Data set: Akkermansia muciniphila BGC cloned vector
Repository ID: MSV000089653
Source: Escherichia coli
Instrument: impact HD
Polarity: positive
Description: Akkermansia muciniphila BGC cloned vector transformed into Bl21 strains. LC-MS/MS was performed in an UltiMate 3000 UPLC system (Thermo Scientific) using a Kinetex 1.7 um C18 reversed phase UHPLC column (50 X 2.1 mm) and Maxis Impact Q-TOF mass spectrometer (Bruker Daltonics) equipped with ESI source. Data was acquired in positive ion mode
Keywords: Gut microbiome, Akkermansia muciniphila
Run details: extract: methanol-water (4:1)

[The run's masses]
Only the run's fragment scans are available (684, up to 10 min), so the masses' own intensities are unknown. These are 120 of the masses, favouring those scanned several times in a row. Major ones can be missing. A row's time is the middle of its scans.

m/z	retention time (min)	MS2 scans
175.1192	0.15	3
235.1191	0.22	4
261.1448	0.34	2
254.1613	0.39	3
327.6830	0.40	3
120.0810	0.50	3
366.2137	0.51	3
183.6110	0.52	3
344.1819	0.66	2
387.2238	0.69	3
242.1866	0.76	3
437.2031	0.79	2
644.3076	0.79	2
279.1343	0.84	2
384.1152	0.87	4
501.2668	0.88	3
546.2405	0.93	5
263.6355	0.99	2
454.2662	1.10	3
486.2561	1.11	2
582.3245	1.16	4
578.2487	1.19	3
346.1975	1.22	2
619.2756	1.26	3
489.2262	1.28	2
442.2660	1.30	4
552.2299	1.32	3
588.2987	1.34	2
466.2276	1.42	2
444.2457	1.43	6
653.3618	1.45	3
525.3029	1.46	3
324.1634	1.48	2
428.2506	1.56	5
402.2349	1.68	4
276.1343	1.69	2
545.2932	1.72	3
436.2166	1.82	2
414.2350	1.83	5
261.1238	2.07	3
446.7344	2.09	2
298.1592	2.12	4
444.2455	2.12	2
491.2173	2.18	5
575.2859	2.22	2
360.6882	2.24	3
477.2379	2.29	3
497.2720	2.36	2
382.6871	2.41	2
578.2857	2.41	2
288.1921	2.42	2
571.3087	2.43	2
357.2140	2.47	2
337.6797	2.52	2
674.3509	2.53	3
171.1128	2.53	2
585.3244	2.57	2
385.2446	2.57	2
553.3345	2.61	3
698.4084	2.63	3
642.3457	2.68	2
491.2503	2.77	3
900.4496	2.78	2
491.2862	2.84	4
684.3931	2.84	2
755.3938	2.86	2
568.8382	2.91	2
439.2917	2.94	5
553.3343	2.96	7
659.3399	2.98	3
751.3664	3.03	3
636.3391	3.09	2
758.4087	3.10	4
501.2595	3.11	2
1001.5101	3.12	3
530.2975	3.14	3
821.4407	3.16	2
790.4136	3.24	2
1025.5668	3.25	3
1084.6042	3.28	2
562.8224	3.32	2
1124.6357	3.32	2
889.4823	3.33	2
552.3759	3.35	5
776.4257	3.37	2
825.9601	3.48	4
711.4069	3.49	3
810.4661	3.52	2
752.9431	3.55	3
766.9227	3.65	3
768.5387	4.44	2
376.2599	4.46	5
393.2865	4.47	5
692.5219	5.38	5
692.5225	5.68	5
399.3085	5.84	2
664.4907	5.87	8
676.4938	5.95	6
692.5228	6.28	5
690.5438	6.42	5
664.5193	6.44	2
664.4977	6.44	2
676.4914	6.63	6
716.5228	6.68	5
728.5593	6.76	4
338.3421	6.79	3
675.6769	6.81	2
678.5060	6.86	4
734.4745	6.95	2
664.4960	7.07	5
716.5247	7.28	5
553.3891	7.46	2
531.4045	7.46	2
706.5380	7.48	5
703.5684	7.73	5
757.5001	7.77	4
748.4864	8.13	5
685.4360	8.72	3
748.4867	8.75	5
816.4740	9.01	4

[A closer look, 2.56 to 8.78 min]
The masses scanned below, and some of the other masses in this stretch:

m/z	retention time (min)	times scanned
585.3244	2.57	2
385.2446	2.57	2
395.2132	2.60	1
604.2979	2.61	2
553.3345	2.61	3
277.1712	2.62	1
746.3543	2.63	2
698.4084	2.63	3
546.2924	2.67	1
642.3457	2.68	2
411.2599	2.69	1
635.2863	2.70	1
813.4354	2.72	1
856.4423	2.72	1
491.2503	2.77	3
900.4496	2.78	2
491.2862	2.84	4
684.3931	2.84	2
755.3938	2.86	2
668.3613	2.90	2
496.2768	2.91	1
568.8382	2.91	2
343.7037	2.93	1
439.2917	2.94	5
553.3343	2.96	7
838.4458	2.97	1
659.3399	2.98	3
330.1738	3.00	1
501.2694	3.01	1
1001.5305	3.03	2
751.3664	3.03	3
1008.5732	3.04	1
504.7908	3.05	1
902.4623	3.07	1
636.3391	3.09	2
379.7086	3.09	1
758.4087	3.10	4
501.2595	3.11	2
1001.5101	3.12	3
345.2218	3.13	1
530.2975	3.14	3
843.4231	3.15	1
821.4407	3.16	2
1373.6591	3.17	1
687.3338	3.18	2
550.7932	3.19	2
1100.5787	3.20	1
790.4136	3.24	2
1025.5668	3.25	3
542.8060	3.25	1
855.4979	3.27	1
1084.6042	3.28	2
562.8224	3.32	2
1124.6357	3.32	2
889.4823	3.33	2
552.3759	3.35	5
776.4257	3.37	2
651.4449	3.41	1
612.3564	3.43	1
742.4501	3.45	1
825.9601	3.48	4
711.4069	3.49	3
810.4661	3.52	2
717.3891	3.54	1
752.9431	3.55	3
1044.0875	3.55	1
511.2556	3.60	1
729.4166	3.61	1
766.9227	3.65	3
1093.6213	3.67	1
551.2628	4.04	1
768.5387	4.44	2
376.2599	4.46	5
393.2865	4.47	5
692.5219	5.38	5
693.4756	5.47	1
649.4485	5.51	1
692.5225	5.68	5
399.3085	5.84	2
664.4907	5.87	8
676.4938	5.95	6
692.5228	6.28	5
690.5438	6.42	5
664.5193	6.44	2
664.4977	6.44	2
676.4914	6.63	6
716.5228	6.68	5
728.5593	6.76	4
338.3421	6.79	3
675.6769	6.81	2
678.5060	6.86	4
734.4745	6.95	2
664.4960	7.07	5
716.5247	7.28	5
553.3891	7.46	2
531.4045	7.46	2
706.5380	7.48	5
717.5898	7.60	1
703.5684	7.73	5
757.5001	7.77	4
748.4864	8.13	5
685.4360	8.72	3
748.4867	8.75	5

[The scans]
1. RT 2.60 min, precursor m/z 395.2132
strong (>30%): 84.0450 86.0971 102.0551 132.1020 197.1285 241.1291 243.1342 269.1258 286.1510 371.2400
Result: Small ions: 132.1020 C6H14NO2+, 102.0551 C4H8NO2+, 86.0971 C5H12N+, 84.0450 C4H6NO+. Possible markers: 86.0971 (leucine or isoleucine immonium), 84.0450 (glutamate or glutamine fragment). No confident formula. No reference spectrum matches.

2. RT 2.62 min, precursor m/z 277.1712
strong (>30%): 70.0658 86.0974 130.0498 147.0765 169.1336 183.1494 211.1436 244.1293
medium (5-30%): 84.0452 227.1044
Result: Small ions: 169.1336 C9H17N2O+, 84.0452 C4H6NO+, 70.0658 C4H8N+. Possible markers: 84.0452 (glutamate or glutamine fragment), 70.0658 (proline immonium). No confident formula. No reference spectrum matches.

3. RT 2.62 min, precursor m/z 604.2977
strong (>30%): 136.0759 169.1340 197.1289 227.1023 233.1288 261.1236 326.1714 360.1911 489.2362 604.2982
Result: Likely beta-casochemotide-1, CC(C)C(NC(=O)C1CCCN1C(=O)C(N)Cc1ccc(O)cc1)C(=O)NC(CCC(=O)O)C(=O)N1CCCC1C(=O)O or a close isomer (C29H41N5O9, [M+H]+).
Peak formulas, by exact mass:
- 136.0759 C8H10NO+
- 169.1340 C9H17N2O+
- 197.1289 C10H17N2O2+
- 227.1023 C10H15N2O4+
- 233.1288 C13H17N2O2+
- 261.1236 C14H17N2O3+
- 326.1714 C15H24N3O5+
- 360.1911 C16H28N2O7+•
- 489.2362 C24H33N4O7+ loss of C5H9NO2
- 604.2982 precursor

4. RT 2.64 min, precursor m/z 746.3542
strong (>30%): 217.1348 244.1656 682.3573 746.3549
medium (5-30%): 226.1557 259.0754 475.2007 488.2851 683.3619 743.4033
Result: Ion C35H52N7O9S+, likely [M+H]+ of C35H51N7O9S; structure open.
Candidates for C35H51N7O9S [M+H]+, with the chance of each:
- 0.12 CS(=O)CCC(NC(=O)C1CCC(=O)N1)C(=O)N1CCCC1C(=O)NC(Cc1ccccc1)C(=O)N1CCCC1C(=O)NC(CCCCN)C(=O)O (in silico)
- 0.88 other
Peak formulas, by exact mass:
- 217.1348 C13H17N2O+
- 226.1557 C11H20N3O2+
- 244.1656 C11H22N3O3+
- 682.3573 C34H48N7O8+ loss of CH4OS
- 746.3549 precursor

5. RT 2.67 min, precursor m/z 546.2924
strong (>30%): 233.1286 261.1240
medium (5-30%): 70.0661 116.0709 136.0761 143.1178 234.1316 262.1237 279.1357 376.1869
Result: Tentatively CC(N)C(=O)NC(C(=O)N1CCCC1C(=O)NC(Cc1ccc(O)cc1)C(=O)N1CCCC1C(=O)O)C(C)C or a related isomer (C27H39N5O7, [M+H]+).
Peak formulas, by exact mass:
- 70.0661 C4H8N+
- 116.0709 C5H10NO2+
- 136.0761 C8H10NO+
- 143.1178 C7H15N2O+
- 233.1286 C13H17N2O2+
- 261.1240 C14H17N2O3+
- 262.1237 C18H16NO+
- 376.1869 C19H26N3O5+ loss of C8H14N2O2

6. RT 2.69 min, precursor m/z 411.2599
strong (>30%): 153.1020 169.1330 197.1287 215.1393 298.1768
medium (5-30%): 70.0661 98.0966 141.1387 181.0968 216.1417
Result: Ion C20H35N4O5+, likely [M+H]+ of C20H34N4O5; structure open.
Peak formulas, by exact mass:
- 70.0661 C4H8N+
- 98.0966 C6H12N+
- 141.1387 C8H17N2+
- 153.1020 C8H13N2O+
- 169.1330 C9H17N2O+
- 181.0968 C9H13N2O2+
- 197.1287 C10H17N2O2+
- 215.1393 C10H19N2O3+ loss of C10H16N2O2
- 298.1768 C14H24N3O4+ loss of C6H11NO

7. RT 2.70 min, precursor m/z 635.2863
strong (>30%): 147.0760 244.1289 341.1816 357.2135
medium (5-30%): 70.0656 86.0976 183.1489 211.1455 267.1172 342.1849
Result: Ion formula probably C29H43N6O8S+. A better scan would help confirm this.
Peak formulas, by exact mass:
- 70.0656 C4H8N+
- 147.0760 C5H11N2O3+
- 183.1489 C10H19N2O+
- 211.1455 C11H19N2O2+
- 244.1289 C10H18N3O4+
- 357.2135 C16H29N4O5+

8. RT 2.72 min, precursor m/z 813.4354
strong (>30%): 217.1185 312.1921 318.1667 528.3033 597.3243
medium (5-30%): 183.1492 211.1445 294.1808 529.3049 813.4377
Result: Ion C36H61N8O13+, likely [M+H]+ of C36H60N8O13; structure open.
Peak formulas, by exact mass:
- 183.1492 C10H19N2O+
- 211.1445 C11H19N2O2+
- 217.1185 C9H17N2O4+
- 312.1921 C15H26N3O4+
- 813.4377 precursor

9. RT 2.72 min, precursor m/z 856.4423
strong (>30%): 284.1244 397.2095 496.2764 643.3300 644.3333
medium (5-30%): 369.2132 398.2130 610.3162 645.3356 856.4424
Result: Ion C37H62N9O14+, likely [M+H]+ of C37H61N9O14; structure open.
Candidates for C37H61N9O14 [M+H]+, with the chance of each:
- 0.07 CCC(C)C(NC(=O)C(CCC(=O)O)NC(=O)CNC(=O)C1CCCN1C(=O)C(NC(=O)C(N)CC(N)=O)C(C)C)C(=O)NC(C(=O)NC(CCC(=O)O)C(=O)O)C(C)C (in silico)
- 0.04 CC(C)CC(NC(=O)C(CCC(=O)O)NC(=O)CNC(=O)C1CCCN1C(=O)C(NC(=O)C(N)CC(N)=O)C(C)C)C(=O)NC(C(=O)NC(CCC(=O)O)C(=O)O)C(C)C (in silico)
- 0.89 other
Peak formulas, by exact mass:
- 284.1244 C12H18N3O5+
- 610.3162 C22H44N9O11+
- 643.3300 C28H47N6O11+
- 856.4424 precursor

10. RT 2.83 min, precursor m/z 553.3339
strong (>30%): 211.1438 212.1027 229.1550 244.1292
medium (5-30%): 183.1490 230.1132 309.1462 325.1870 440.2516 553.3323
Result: Ion C26H45N6O7+, likely [M+H]+ of C26H44N6O7; structure open.
Peak formulas, by exact mass:
- 183.1490 C10H19N2O+
- 211.1438 C11H19N2O2+
- 212.1027 C9H14N3O3+
- 229.1550 C11H21N2O3+
- 230.1132 C9H16N3O4+
- 244.1292 C10H18N3O4+
- 309.1462 C15H21N2O5+
- 325.1870 C15H25N4O4+
- 440.2516 C20H34N5O6+ loss of C6H11NO
- 553.3323 precursor

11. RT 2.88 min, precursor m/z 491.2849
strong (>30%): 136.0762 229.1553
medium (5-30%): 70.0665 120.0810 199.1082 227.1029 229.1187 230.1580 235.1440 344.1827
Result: Ion C25H39N4O6+, likely [M+H]+ of C25H38N4O6; structure open.
Candidates for C25H38N4O6 [M+H]+, with the chance of each:
- 0.10 tyrosyl-l-valyl-l-prolyl-l-leucine, CC(C)CC(NC(=O)C1CCCN1C(=O)C(NC(=O)C(N)Cc1ccc(O)cc1)C(C)C)C(=O)O
- 0.90 other
Peak formulas, by exact mass:
- 120.0810 C8H10N+
- 136.0762 C8H10NO+
- 199.1082 C9H15N2O3+
- 227.1029 C10H15N2O4+
- 229.1187 C10H17N2O4+
- 229.1553 C11H21N2O3+
- 235.1440 C13H19N2O2+
- 344.1827 C15H26N3O6+ loss of C10H13N

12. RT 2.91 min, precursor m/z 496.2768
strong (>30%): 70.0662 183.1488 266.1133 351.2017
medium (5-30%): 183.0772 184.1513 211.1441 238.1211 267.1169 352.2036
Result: Ion C23H38N5O7+, likely [M+H]+ of C23H37N5O7; structure open.
Candidates for C23H37N5O7 [M+H]+, with the chance of each:
- 0.09 CCC(C)C(NC(=O)C1CCCN1C(=O)CNC(=O)C1CCC(=O)N1)C(=O)NC(C(=O)O)C(C)C (in silico)
- 0.03 CC(C)CC(NC(=O)C1CCCN1C(=O)CNC(=O)C1CCC(=O)N1)C(=O)NC(C(=O)O)C(C)C (in silico)
- 0.88 other
Peak formulas, by exact mass:
- 70.0662 C4H8N+
- 183.0772 C8H11N2O3+
- 183.1488 C10H19N2O+
- 211.1441 C11H19N2O2+
- 266.1133 C12H16N3O4+

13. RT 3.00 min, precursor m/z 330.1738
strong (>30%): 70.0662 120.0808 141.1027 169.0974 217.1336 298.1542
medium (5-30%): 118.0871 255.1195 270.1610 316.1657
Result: Small ions: 141.1027 C7H13N2O+, 120.0808 C8H10N+, 118.0871 C5H12NO2+. Possible markers: 120.0808 (phenylalanine immonium). No confident formula. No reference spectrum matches.

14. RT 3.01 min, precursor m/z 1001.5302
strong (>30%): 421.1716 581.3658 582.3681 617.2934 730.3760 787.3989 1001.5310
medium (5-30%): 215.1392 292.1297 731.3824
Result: Ion C47H73N10O14+, likely [M+H]+ of C47H72N10O14; structure open.
Candidates for C47H72N10O14 [M+H]+, with the chance of each:
- 0.43 CC(C)CC(NC(=O)C(NC(=O)C1CCCN1C(=O)C(CCC(=O)O)NC(=O)C(CCC(N)=O)NC(=O)C(N)Cc1ccc(O)cc1)C(C)C)C(=O)NCC(=O)N1CCCC1C(=O)NC(C(=O)O)C(C)C
- 0.57 other
Peak formulas, by exact mass:
- 215.1392 C10H19N2O3+
- 292.1297 C14H18N3O4+
- 1001.5310 precursor

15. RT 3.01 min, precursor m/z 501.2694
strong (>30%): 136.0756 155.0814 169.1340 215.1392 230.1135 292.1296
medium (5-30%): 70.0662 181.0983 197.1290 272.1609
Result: Small ions: 169.1340 C9H17N2O+, 136.0756 C8H10NO+. Possible markers: 136.0756 (tyrosine immonium). No confident formula. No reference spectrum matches.

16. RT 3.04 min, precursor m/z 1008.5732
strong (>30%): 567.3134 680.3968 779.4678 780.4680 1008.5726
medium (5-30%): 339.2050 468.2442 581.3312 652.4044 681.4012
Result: Tentatively CCC(C)C(NC(=O)C(CCC(=O)O)NC(=O)C(CC(C)C)NC(=O)C(CCC(N)=O)NC(=O)C1CCCN1C(=O)C(N)C(C)C)C(=O)NC(C(=O)N1CCCC1C(=O)NC(CC(N)=O)C(=O)O)C(C)C or a related isomer (C46H77N11O14, [M+H]+).
Peak formulas, by exact mass:
- 339.2050 C17H23N8+
- 1008.5726 precursor

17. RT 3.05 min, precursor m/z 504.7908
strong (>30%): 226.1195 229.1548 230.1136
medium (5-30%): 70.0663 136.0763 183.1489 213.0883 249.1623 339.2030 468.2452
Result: Small ions: 136.0763 C8H10NO+. Possible markers: 136.0763 (tyrosine immonium). No confident formula. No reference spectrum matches.

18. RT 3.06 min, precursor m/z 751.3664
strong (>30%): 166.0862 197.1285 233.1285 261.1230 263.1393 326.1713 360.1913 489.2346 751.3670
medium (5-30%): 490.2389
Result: Likely CC(C)C(NC(=O)C1CCCN1C(=O)C(N)Cc1ccc(O)cc1)C(=O)NC(CCC(=O)O)C(=O)N1CCCC1C(=O)NC(Cc1ccccc1)C(=O)O or a close isomer (C38H50N6O10, [M+H]+).
Peak formulas, by exact mass:
- 166.0862 C9H12NO2+
- 197.1285 C10H17N2O2+
- 233.1285 C13H17N2O2+
- 261.1230 C14H17N2O3+
- 263.1393 C14H19N2O3+
- 326.1713 C15H24N3O5+
- 489.2346 C24H33N4O7+
- 751.3670 precursor

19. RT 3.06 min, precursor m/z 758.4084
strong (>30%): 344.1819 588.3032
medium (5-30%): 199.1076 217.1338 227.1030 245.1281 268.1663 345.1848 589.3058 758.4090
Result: Ion C37H56N7O10+, likely [M+H]+ of C37H55N7O10; structure open.
Candidates for C37H55N7O10 [M+H]+, with the chance of each:
- 0.22 CC(NC(=O)C(N)C(C)C)C(=O)N1CCCC1C(=O)NC(Cc1ccccc1)C(=O)N1CCCC1C(=O)NC(CCC(=O)O)C(=O)NC(C(=O)O)C(C)C (in silico)
- 0.78 other
Peak formulas, by exact mass:
- 199.1076 C9H15N2O3+
- 217.1338 C13H17N2O+
- 227.1030 C10H15N2O4+
- 268.1663 C13H22N3O3+
- 344.1819 C15H26N3O6+
- 588.3032 C29H42N5O8+ loss of C8H14N2O2
- 758.4090 precursor

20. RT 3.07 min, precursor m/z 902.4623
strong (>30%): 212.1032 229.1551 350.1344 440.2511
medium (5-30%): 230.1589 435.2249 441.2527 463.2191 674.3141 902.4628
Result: Tentatively CCC(C)C(NC(=O)C1CCCN1C(=O)C(CC(N)=O)NC(=O)C1CCCN1C(=O)C(NC(=O)C(CC(=O)O)NC(=O)C(CO)NC(=O)C(N)Cc1ccccc1)C(C)CC)C(=O)O or a related isomer (C42H63N9O13, [M+H]+).
Candidates for C42H63N9O13 [M+H]+, with the chance of each:
- 0.28 CCC(C)C(NC(=O)C1CCCN1C(=O)C(CC(N)=O)NC(=O)C1CCCN1C(=O)C(NC(=O)C(CC(=O)O)NC(=O)C(CO)NC(=O)C(N)Cc1ccccc1)C(C)CC)C(=O)O
- 0.72 other
Peak formulas, by exact mass:
- 212.1032 C9H14N3O3+
- 229.1551 C11H21N2O3+
- 902.4628 precursor

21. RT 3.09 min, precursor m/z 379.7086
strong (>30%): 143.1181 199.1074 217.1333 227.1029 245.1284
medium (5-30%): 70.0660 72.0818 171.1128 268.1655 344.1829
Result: Small ions: 143.1181 C7H15N2O+. No confident formula. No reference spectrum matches.

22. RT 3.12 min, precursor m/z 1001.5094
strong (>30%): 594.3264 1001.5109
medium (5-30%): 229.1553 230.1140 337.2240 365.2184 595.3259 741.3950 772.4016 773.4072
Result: Tentatively CCC(C)C(NC(=O)C1CCCN1C(=O)CNC(=O)C1CCCN1C(=O)C(Cc1ccccc1)NC(=O)C1CCCN1C(=O)C(N)Cc1ccc(O)cc1)C(=O)N1CCCC1C(=O)NC(CC(N)=O)C(=O)O or a related isomer (C50H68N10O12, [M+H]+).
Candidates for C50H68N10O12 [M+H]+, with the chance of each:
- 0.38 CCC(C)C(NC(=O)C1CCCN1C(=O)CNC(=O)C1CCCN1C(=O)C(Cc1ccccc1)NC(=O)C1CCCN1C(=O)C(N)Cc1ccc(O)cc1)C(=O)N1CCCC1C(=O)NC(CC(N)=O)C(=O)O
- 0.62 other
Peak formulas, by exact mass:
- 229.1553 C11H21N2O3+
- 230.1140 C9H16N3O4+
- 1001.5109 precursor

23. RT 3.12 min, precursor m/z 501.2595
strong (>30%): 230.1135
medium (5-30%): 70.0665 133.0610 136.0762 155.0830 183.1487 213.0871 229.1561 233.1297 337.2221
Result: Small ions: 136.0762 C8H10NO+. No confident formula. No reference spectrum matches.

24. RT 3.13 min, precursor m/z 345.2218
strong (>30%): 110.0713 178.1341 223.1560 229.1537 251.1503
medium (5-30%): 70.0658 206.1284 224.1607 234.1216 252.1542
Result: Small ions: 110.0713 C5H8N3+, 70.0658 C4H8N+. Possible markers: 110.0713 (histidine immonium), 70.0658 (proline immonium). No confident formula. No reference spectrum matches.

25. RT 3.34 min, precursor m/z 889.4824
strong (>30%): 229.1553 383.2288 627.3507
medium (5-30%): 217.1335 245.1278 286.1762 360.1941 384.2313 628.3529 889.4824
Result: Tentatively CCC(C)C(NC(=O)C1CCCN1C(=O)CNC(=O)C1CCCN1C(=O)C(Cc1ccccc1)NC(=O)C1CCCN1C(=O)C(Cc1ccc(O)cc1)NC(=O)C(N)C(C)C)C(=O)O or a related isomer (C46H64N8O10, [M+H]+).
Candidates for C46H64N8O10 [M+H]+, with the chance of each:
- 0.38 CCC(C)C(NC(=O)C1CCCN1C(=O)CNC(=O)C1CCCN1C(=O)C(Cc1ccccc1)NC(=O)C1CCCN1C(=O)C(Cc1ccc(O)cc1)NC(=O)C(N)C(C)C)C(=O)O
- 0.62 other
Peak formulas, by exact mass:
- 217.1335 C13H17N2O+
- 229.1553 C11H21N2O3+
- 245.1278 C12H15N5O+•
- 286.1762 C13H24N3O4+
- 360.1941 C20H22N7+
- 889.4824 precursor

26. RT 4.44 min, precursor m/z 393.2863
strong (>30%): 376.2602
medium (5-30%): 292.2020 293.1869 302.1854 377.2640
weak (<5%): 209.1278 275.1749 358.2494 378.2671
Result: [M+NH4]+ of C21H33N3O3; best candidate, uncertain: CC(C)(C)C(=O)Nc1cc(NC(=O)C(C)(C)C)cc(NC(=O)C(C)(C)C)c1.
Candidates for C21H33N3O3 [M+NH4]+, with the chance of each:
- 0.67 CC(C)(C)C(=O)Nc1cc(NC(=O)C(C)(C)C)cc(NC(=O)C(C)(C)C)c1
- 0.05 N-[3,5-bis(2-methylbutanoylamino)phenyl]-2-methylbutanamide, CCC(C)C(=O)Nc1cc(NC(=O)C(C)CC)cc(NC(=O)C(C)CC)c1
- 0.28 other
Peak formulas, by exact mass:
- 292.2020 C16H26N3O2+ loss of C5H11NO
- 293.1869 C16H25N2O3+ loss of C5H12N2
- 376.2602 C21H34N3O3+ loss of NH3

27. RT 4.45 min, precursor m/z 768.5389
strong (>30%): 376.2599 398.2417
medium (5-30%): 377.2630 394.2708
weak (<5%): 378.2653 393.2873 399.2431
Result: Appears at about the same time as scan 26, and the two masses fit one molecule, C21H33N3O3, as [M+NH4]+ there and [2M+NH4]+ here. [2M+NH4]+ of C21H33N3O3; best candidate, uncertain: CC(C)(C)C(=O)Nc1cc(NC(=O)C(C)(C)C)cc(NC(=O)C(C)(C)C)c1. This ion alone may not settle the call.
Peak formulas, by exact mass:
- 376.2599 C21H34N3O3+
- 398.2417 C18H32N5O5+

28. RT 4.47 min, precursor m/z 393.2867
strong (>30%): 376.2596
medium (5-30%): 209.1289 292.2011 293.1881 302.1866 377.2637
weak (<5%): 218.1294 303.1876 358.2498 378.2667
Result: [M+NH4]+ of C21H33N3O3; best candidate, uncertain: CC(C)(C)C(=O)Nc1cc(NC(=O)C(C)(C)C)cc(NC(=O)C(C)(C)C)c1. Likely class: Benzene and substituted derivatives.
Candidates for C21H33N3O3 [M+NH4]+, with the chance of each:
- 0.67 CC(C)(C)C(=O)Nc1cc(NC(=O)C(C)(C)C)cc(NC(=O)C(C)(C)C)c1
- 0.05 N-[3,5-bis(2-methylbutanoylamino)phenyl]-2-methylbutanamide, CCC(C)C(=O)Nc1cc(NC(=O)C(C)CC)cc(NC(=O)C(C)CC)c1
- 0.28 other
Peak formulas, by exact mass:
- 209.1289 C11H17N2O2+ loss of C10H20N2O
- 376.2596 C21H34N3O3+ loss of NH3

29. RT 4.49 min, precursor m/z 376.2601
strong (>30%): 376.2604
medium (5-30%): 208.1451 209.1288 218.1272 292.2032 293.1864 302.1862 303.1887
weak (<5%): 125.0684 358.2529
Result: Elutes with scan 26, and together they fit one molecule, C21H33N3O3, as [M+NH4]+ there and [M+H]+ here. Likely CC(C)(C)C(=O)Nc1cc(NC(=O)C(C)(C)C)cc(NC(=O)C(C)(C)C)c1 (C21H33N3O3, [M+H]+).
Candidates for C21H33N3O3 [M+H]+, with the chance of each:
- 0.70 CC(C)(C)C(=O)Nc1cc(NC(=O)C(C)(C)C)cc(NC(=O)C(C)(C)C)c1
- 0.30 other
Peak formulas, by exact mass:
- 208.1451 C11H18N3O+ loss of C10H16O2
- 209.1288 C11H17N2O2+ loss of C10H17NO
- 292.2032 C16H26N3O2+ (piece *Nc1cc(NC(=O)C(C)(C)C)cc(NC(=O)C(C)(C)C)c1)
- 293.1864 C16H25N2O3+ loss of C5H9N
- 302.1862 C17H24N3O2+ loss of C4H10O
- 376.2604 precursor

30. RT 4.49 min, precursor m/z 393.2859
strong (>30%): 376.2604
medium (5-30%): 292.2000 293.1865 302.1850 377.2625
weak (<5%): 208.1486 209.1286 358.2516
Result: Appears at about the same time as scan 29, and together they fit one molecule, C21H33N3O3, as [M+H]+ there and [M+NH4]+ here. [M+NH4]+ of C21H33N3O3; best candidate, uncertain: CC(C)(C)C(=O)Nc1cc(NC(=O)C(C)(C)C)cc(NC(=O)C(C)(C)C)c1. Likely class: Benzene and substituted derivatives.
Candidates for C21H33N3O3 [M+NH4]+, with the chance of each:
- 0.67 CC(C)(C)C(=O)Nc1cc(NC(=O)C(C)(C)C)cc(NC(=O)C(C)(C)C)c1
- 0.05 N-[3,5-bis(2-methylbutanoylamino)phenyl]-2-methylbutanamide, CCC(C)C(=O)Nc1cc(NC(=O)C(C)CC)cc(NC(=O)C(C)CC)c1
- 0.28 other
Peak formulas, by exact mass:
- 293.1865 C16H25N2O3+ loss of C5H12N2
- 376.2604 C21H34N3O3+ loss of NH3

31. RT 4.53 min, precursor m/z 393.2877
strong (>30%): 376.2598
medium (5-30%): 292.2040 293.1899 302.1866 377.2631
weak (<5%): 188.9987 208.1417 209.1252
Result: Elutes with scan 29, and together they fit one molecule, C21H33N3O3, as [M+H]+ there and [M+NH4]+ here. [M+NH4]+ of C21H33N3O3; best candidate, uncertain: CC(C)(C)C(=O)Nc1cc(NC(=O)C(C)(C)C)cc(NC(=O)C(C)(C)C)c1. Likely class: Benzene and substituted derivatives.
Candidates for C21H33N3O3 [M+NH4]+, with the chance of each:
- 0.67 CC(C)(C)C(=O)Nc1cc(NC(=O)C(C)(C)C)cc(NC(=O)C(C)(C)C)c1
- 0.05 N-[3,5-bis(2-methylbutanoylamino)phenyl]-2-methylbutanamide, CCC(C)C(=O)Nc1cc(NC(=O)C(C)CC)cc(NC(=O)C(C)CC)c1
- 0.28 other
Peak formulas, by exact mass:
- 293.1899 C19H23N3+•
- 376.2598 C21H34N3O3+ loss of NH3

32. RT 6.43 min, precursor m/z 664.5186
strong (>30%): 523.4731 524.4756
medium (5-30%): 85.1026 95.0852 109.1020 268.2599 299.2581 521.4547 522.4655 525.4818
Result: Small ions: 109.1020 C8H13+, 95.0852 C7H11+. No confident formula. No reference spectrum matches.

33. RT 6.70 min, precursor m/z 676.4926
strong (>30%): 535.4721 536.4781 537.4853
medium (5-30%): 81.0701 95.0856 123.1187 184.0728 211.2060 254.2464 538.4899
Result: The ion is C36H71NO8P+.

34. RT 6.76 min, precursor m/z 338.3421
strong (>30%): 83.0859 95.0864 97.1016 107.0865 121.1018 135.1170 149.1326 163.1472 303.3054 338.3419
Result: Ion C22H44NO+, likely [M+H]+ of C22H43NO; structure open. Likely class: Fatty Acyls.
Peak formulas, by exact mass:
- 83.0859 C6H11+
- 95.0864 C7H11+
- 97.1016 C7H13+
- 107.0865 C8H11+
- 121.1018 C9H13+
- 135.1170 C10H15+
- 149.1326 C11H17+
- 303.3054 C22H39+ loss of H2O + NH3
- 338.3419 precursor

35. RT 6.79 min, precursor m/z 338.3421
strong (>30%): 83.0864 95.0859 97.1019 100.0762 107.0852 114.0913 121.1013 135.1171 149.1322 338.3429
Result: Ion C22H44NO+, likely [M+H]+ of C22H43NO; structure open. Likely class: Fatty Acyls.
Peak formulas, by exact mass:
- 83.0864 C6H11+
- 95.0859 C7H11+
- 97.1019 C7H13+
- 100.0762 C5H10NO+
- 107.0852 C8H11+
- 114.0913 C6H12NO+
- 121.1013 C9H13+
- 135.1171 C10H15+
- 149.1322 C11H17+
- 338.3429 precursor

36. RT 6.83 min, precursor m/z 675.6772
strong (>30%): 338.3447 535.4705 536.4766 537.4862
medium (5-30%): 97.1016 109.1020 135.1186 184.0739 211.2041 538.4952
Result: Appears at about the same time as scan 34, and together they fit one molecule, C22H43NO, as [M+H]+ there and [2M+H]+ here. The ion is then C44H87N2O2+.

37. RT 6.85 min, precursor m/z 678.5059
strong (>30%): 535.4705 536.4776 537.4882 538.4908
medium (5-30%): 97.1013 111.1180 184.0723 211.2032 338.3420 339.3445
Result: Ion formula probably C36H73NO8P+. A better scan would help confirm this.

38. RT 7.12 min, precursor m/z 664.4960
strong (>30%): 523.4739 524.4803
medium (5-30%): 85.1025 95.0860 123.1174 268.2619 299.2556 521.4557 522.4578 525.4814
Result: Small ions: 123.1174 C9H15+, 95.0860 C7H11+. No confident formula. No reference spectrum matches.

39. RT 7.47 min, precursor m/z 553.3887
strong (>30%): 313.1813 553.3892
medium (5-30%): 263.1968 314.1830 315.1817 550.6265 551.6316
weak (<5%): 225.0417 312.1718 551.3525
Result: Ion C30H58NaO5S+, likely [M+Na]+ of C30H58O5S; structure open.
Candidates for C30H58O5S [M+Na]+, with the chance of each:
- 0.37 Didodecyl 3,3'-sulphinylbispropionate, CCCCCCCCCCCCOC(=O)CC[S+]([O-])CCC(=O)OCCCCCCCCCCCC
- 0.63 other
Peak formulas, by exact mass:
- 313.1813 C15H30NaO3S+
- 553.3892 precursor

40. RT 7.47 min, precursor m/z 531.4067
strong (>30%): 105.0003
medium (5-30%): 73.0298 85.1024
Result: The ion is C30H59O5S+. A better scan would help confirm this.
Peak formulas, by exact mass:
- 85.1024 C6H13+
- 105.0003 C3H5O2S+

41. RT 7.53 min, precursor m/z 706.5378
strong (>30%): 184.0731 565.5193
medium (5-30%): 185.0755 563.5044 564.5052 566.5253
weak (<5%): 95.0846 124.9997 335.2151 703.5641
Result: Formula only (level 4): ion C38H77NO8P+; adduct uncertain.
Peak formulas, by exact mass:
- 184.0731 C5H15NO4P+
- 563.5044 C36H67O4+
- 565.5193 C36H69O4+ loss of C2H8NO4P

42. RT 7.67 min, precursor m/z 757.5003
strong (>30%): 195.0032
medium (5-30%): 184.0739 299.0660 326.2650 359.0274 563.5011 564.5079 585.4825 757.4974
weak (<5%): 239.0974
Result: Ion C39H75NaO10P+, likely [M+Na]+ of C39H75O10P; structure open. Likely class: Glycerophospholipids.
Peak formulas, by exact mass:
- 195.0032 C3H9NaO6P+
- 299.0660 C11H17NaO6P+
- 563.5011 C34H68NaO4+ loss of C5H7O6P
- 757.4974 precursor

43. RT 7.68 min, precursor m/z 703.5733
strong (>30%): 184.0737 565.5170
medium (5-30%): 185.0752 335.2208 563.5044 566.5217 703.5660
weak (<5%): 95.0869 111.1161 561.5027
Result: sphingomyelin; SM 34:1;O2; C39H79N2O6P; [M+H]+.
Peak formulas, by exact mass:
- 111.1161 C8H15+
- 184.0737 C5H15NO4P+

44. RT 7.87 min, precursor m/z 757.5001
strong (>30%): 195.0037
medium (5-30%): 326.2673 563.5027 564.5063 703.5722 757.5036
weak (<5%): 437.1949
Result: Ion C39H75NaO10P+, likely [M+Na]+ of C39H75O10P; structure open.
Peak formulas, by exact mass:
- 195.0037 C3H9NaO6P+
- 437.1949 C19H34O9P+
- 757.5036 precursor

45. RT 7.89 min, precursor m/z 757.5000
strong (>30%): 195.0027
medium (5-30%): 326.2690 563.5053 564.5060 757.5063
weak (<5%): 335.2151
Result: Ion C39H75NaO10P+, likely [M+Na]+ of C39H75O10P; structure open.
Peak formulas, by exact mass:
- 195.0027 C3H9NaO6P+
- 563.5053 C36H67O4+ loss of C3H8NaO6P
- 757.5063 precursor

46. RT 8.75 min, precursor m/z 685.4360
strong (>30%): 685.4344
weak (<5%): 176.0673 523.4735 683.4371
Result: The ion is C42H63NaO4P+. This ion alone may not settle the call.

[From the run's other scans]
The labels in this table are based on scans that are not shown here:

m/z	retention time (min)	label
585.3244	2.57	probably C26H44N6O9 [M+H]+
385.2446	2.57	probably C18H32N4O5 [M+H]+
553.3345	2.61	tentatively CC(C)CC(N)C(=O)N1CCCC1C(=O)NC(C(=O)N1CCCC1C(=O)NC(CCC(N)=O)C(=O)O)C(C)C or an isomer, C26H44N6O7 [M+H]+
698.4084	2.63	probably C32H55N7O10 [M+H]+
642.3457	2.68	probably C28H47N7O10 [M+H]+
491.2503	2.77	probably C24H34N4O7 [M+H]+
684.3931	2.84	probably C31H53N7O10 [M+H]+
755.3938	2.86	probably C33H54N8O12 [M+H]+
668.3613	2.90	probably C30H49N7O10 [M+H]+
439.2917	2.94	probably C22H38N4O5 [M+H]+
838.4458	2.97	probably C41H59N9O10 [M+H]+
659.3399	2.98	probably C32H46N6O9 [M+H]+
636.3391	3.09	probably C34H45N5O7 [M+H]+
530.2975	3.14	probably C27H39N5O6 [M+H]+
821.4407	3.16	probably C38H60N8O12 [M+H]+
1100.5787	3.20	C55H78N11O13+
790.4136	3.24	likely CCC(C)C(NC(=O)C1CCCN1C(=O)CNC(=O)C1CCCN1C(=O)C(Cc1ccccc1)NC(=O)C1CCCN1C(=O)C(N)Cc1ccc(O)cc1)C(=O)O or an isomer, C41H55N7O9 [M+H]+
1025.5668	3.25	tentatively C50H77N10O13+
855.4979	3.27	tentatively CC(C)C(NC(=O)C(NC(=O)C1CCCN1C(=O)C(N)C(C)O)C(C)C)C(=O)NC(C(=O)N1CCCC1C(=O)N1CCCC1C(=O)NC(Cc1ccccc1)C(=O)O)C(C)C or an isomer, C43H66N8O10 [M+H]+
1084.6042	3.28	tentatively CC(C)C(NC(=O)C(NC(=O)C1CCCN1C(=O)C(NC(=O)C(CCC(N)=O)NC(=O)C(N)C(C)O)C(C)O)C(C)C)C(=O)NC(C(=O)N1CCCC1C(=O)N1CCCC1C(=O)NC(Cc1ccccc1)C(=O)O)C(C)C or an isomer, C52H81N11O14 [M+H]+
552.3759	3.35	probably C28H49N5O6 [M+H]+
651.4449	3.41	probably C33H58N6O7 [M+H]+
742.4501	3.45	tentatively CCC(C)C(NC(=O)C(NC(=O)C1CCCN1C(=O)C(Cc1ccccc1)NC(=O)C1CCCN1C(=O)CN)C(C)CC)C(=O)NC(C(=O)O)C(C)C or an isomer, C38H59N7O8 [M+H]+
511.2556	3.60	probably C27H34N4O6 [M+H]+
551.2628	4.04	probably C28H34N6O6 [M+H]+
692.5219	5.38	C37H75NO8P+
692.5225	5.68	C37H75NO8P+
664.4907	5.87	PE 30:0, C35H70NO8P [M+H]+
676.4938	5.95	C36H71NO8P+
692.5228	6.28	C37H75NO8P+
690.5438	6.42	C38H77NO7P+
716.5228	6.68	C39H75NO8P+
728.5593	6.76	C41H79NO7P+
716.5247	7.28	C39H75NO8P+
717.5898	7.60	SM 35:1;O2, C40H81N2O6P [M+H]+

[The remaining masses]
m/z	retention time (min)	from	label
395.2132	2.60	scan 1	unassigned
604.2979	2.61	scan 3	likely beta-casochemotide-1 or an isomer, C29H41N5O9 [M+H]+
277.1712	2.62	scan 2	unassigned
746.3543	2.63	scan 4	probably C35H51N7O9S [M+H]+
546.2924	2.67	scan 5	tentatively CC(N)C(=O)NC(C(=O)N1CCCC1C(=O)NC(Cc1ccc(O)cc1)C(=O)N1CCCC1C(=O)O)C(C)C or an isomer, C27H39N5O7 [M+H]+
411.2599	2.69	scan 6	probably C20H34N4O5 [M+H]+
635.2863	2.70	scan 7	tentatively C29H43N6O8S+
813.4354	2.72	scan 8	probably C36H60N8O13 [M+H]+
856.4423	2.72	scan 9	probably C37H61N9O14 [M+H]+
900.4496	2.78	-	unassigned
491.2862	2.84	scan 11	probably C25H38N4O6 [M+H]+
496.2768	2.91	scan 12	probably C23H37N5O7 [M+H]+
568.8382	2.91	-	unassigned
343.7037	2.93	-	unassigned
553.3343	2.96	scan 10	probably C26H44N6O7 [M+H]+
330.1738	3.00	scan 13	unassigned
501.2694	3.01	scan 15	unassigned
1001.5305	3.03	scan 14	probably C47H72N10O14 [M+H]+
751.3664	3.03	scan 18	likely CC(C)C(NC(=O)C1CCCN1C(=O)C(N)Cc1ccc(O)cc1)C(=O)NC(CCC(=O)O)C(=O)N1CCCC1C(=O)NC(Cc1ccccc1)C(=O)O or an isomer, C38H50N6O10 [M+H]+
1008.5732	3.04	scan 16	tentatively CCC(C)C(NC(=O)C(CCC(=O)O)NC(=O)C(CC(C)C)NC(=O)C(CCC(N)=O)NC(=O)C1CCCN1C(=O)C(N)C(C)C)C(=O)NC(C(=O)N1CCCC1C(=O)NC(CC(N)=O)C(=O)O)C(C)C or an isomer, C46H77N11O14 [M+H]+
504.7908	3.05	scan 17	unassigned
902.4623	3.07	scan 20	tentatively CCC(C)C(NC(=O)C1CCCN1C(=O)C(CC(N)=O)NC(=O)C1CCCN1C(=O)C(NC(=O)C(CC(=O)O)NC(=O)C(CO)NC(=O)C(N)Cc1ccccc1)C(C)CC)C(=O)O or an isomer, C42H63N9O13 [M+H]+
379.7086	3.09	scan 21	unassigned
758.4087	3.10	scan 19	probably C37H55N7O10 [M+H]+
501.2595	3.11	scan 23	unassigned
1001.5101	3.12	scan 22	tentatively CCC(C)C(NC(=O)C1CCCN1C(=O)CNC(=O)C1CCCN1C(=O)C(Cc1ccccc1)NC(=O)C1CCCN1C(=O)C(N)Cc1ccc(O)cc1)C(=O)N1CCCC1C(=O)NC(CC(N)=O)C(=O)O or an isomer, C50H68N10O12 [M+H]+
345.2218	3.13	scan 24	unassigned
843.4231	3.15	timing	probably [M+Na]+ of the molecule that gives 821.4407 (C38H60N8O12)
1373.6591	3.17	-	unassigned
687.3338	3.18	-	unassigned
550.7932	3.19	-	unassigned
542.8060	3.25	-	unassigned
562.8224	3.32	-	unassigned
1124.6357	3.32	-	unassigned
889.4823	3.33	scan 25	tentatively CCC(C)C(NC(=O)C1CCCN1C(=O)CNC(=O)C1CCCN1C(=O)C(Cc1ccccc1)NC(=O)C1CCCN1C(=O)C(Cc1ccc(O)cc1)NC(=O)C(N)C(C)C)C(=O)O or an isomer, C46H64N8O10 [M+H]+
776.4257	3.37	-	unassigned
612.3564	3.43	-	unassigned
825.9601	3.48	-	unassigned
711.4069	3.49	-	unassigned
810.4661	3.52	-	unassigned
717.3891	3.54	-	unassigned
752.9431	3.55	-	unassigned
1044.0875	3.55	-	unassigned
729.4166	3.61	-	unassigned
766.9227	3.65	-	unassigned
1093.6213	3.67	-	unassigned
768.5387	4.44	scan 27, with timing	probably [2M+NH4]+ of the molecule that gives 376.2599 (C21H33N3O3), usually a lab contaminant
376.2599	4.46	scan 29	likely CC(C)(C)C(=O)Nc1cc(NC(=O)C(C)(C)C)cc(NC(=O)C(C)(C)C)c1, C21H33N3O3 [M+H]+, usually a lab contaminant
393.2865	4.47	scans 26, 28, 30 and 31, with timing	probably [M+NH4]+ of the molecule that gives 376.2599 (C21H33N3O3), usually a lab contaminant
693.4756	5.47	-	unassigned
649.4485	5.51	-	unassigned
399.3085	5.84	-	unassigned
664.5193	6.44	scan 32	unassigned
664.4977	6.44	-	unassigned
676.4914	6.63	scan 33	probably C36H71NO8P+
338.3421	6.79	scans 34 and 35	probably C22H43NO [M+H]+
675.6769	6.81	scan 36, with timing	probably [2M+H]+ of the molecule that gives 338.3421 (C22H43NO)
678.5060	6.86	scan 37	tentatively C36H73NO8P+
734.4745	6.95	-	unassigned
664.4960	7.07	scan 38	unassigned
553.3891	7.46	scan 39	probably C30H58O5S [M+Na]+
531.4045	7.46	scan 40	probably C30H59O5S+
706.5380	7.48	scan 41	C38H77NO8P+
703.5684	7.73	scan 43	SM 34:1;O2, C39H79N2O6P [M+H]+
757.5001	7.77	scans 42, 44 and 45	probably C39H75O10P [M+Na]+
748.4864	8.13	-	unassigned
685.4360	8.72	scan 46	probably C42H63NaO4P+
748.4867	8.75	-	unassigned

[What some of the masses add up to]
- At 3.16 min, 2 masses probably come from one molecule, C38H60N8O12: 821.4407 [M+H]+ and 843.4231 [M+Na]+.
- At 4.46 min, 3 masses probably come from one molecule, likely CC(C)(C)C(=O)Nc1cc(NC(=O)C(C)(C)C)cc(NC(=O)C(C)(C)C)c1 (C21H33N3O3), usually a lab contaminant: 376.2599 [M+H]+, 393.2865 [M+NH4]+ and 768.5387 [2M+NH4]+.
- At 6.79 min, 2 masses probably come from one molecule, C22H43NO: 338.3421 [M+H]+ and 675.6769 [2M+H]+.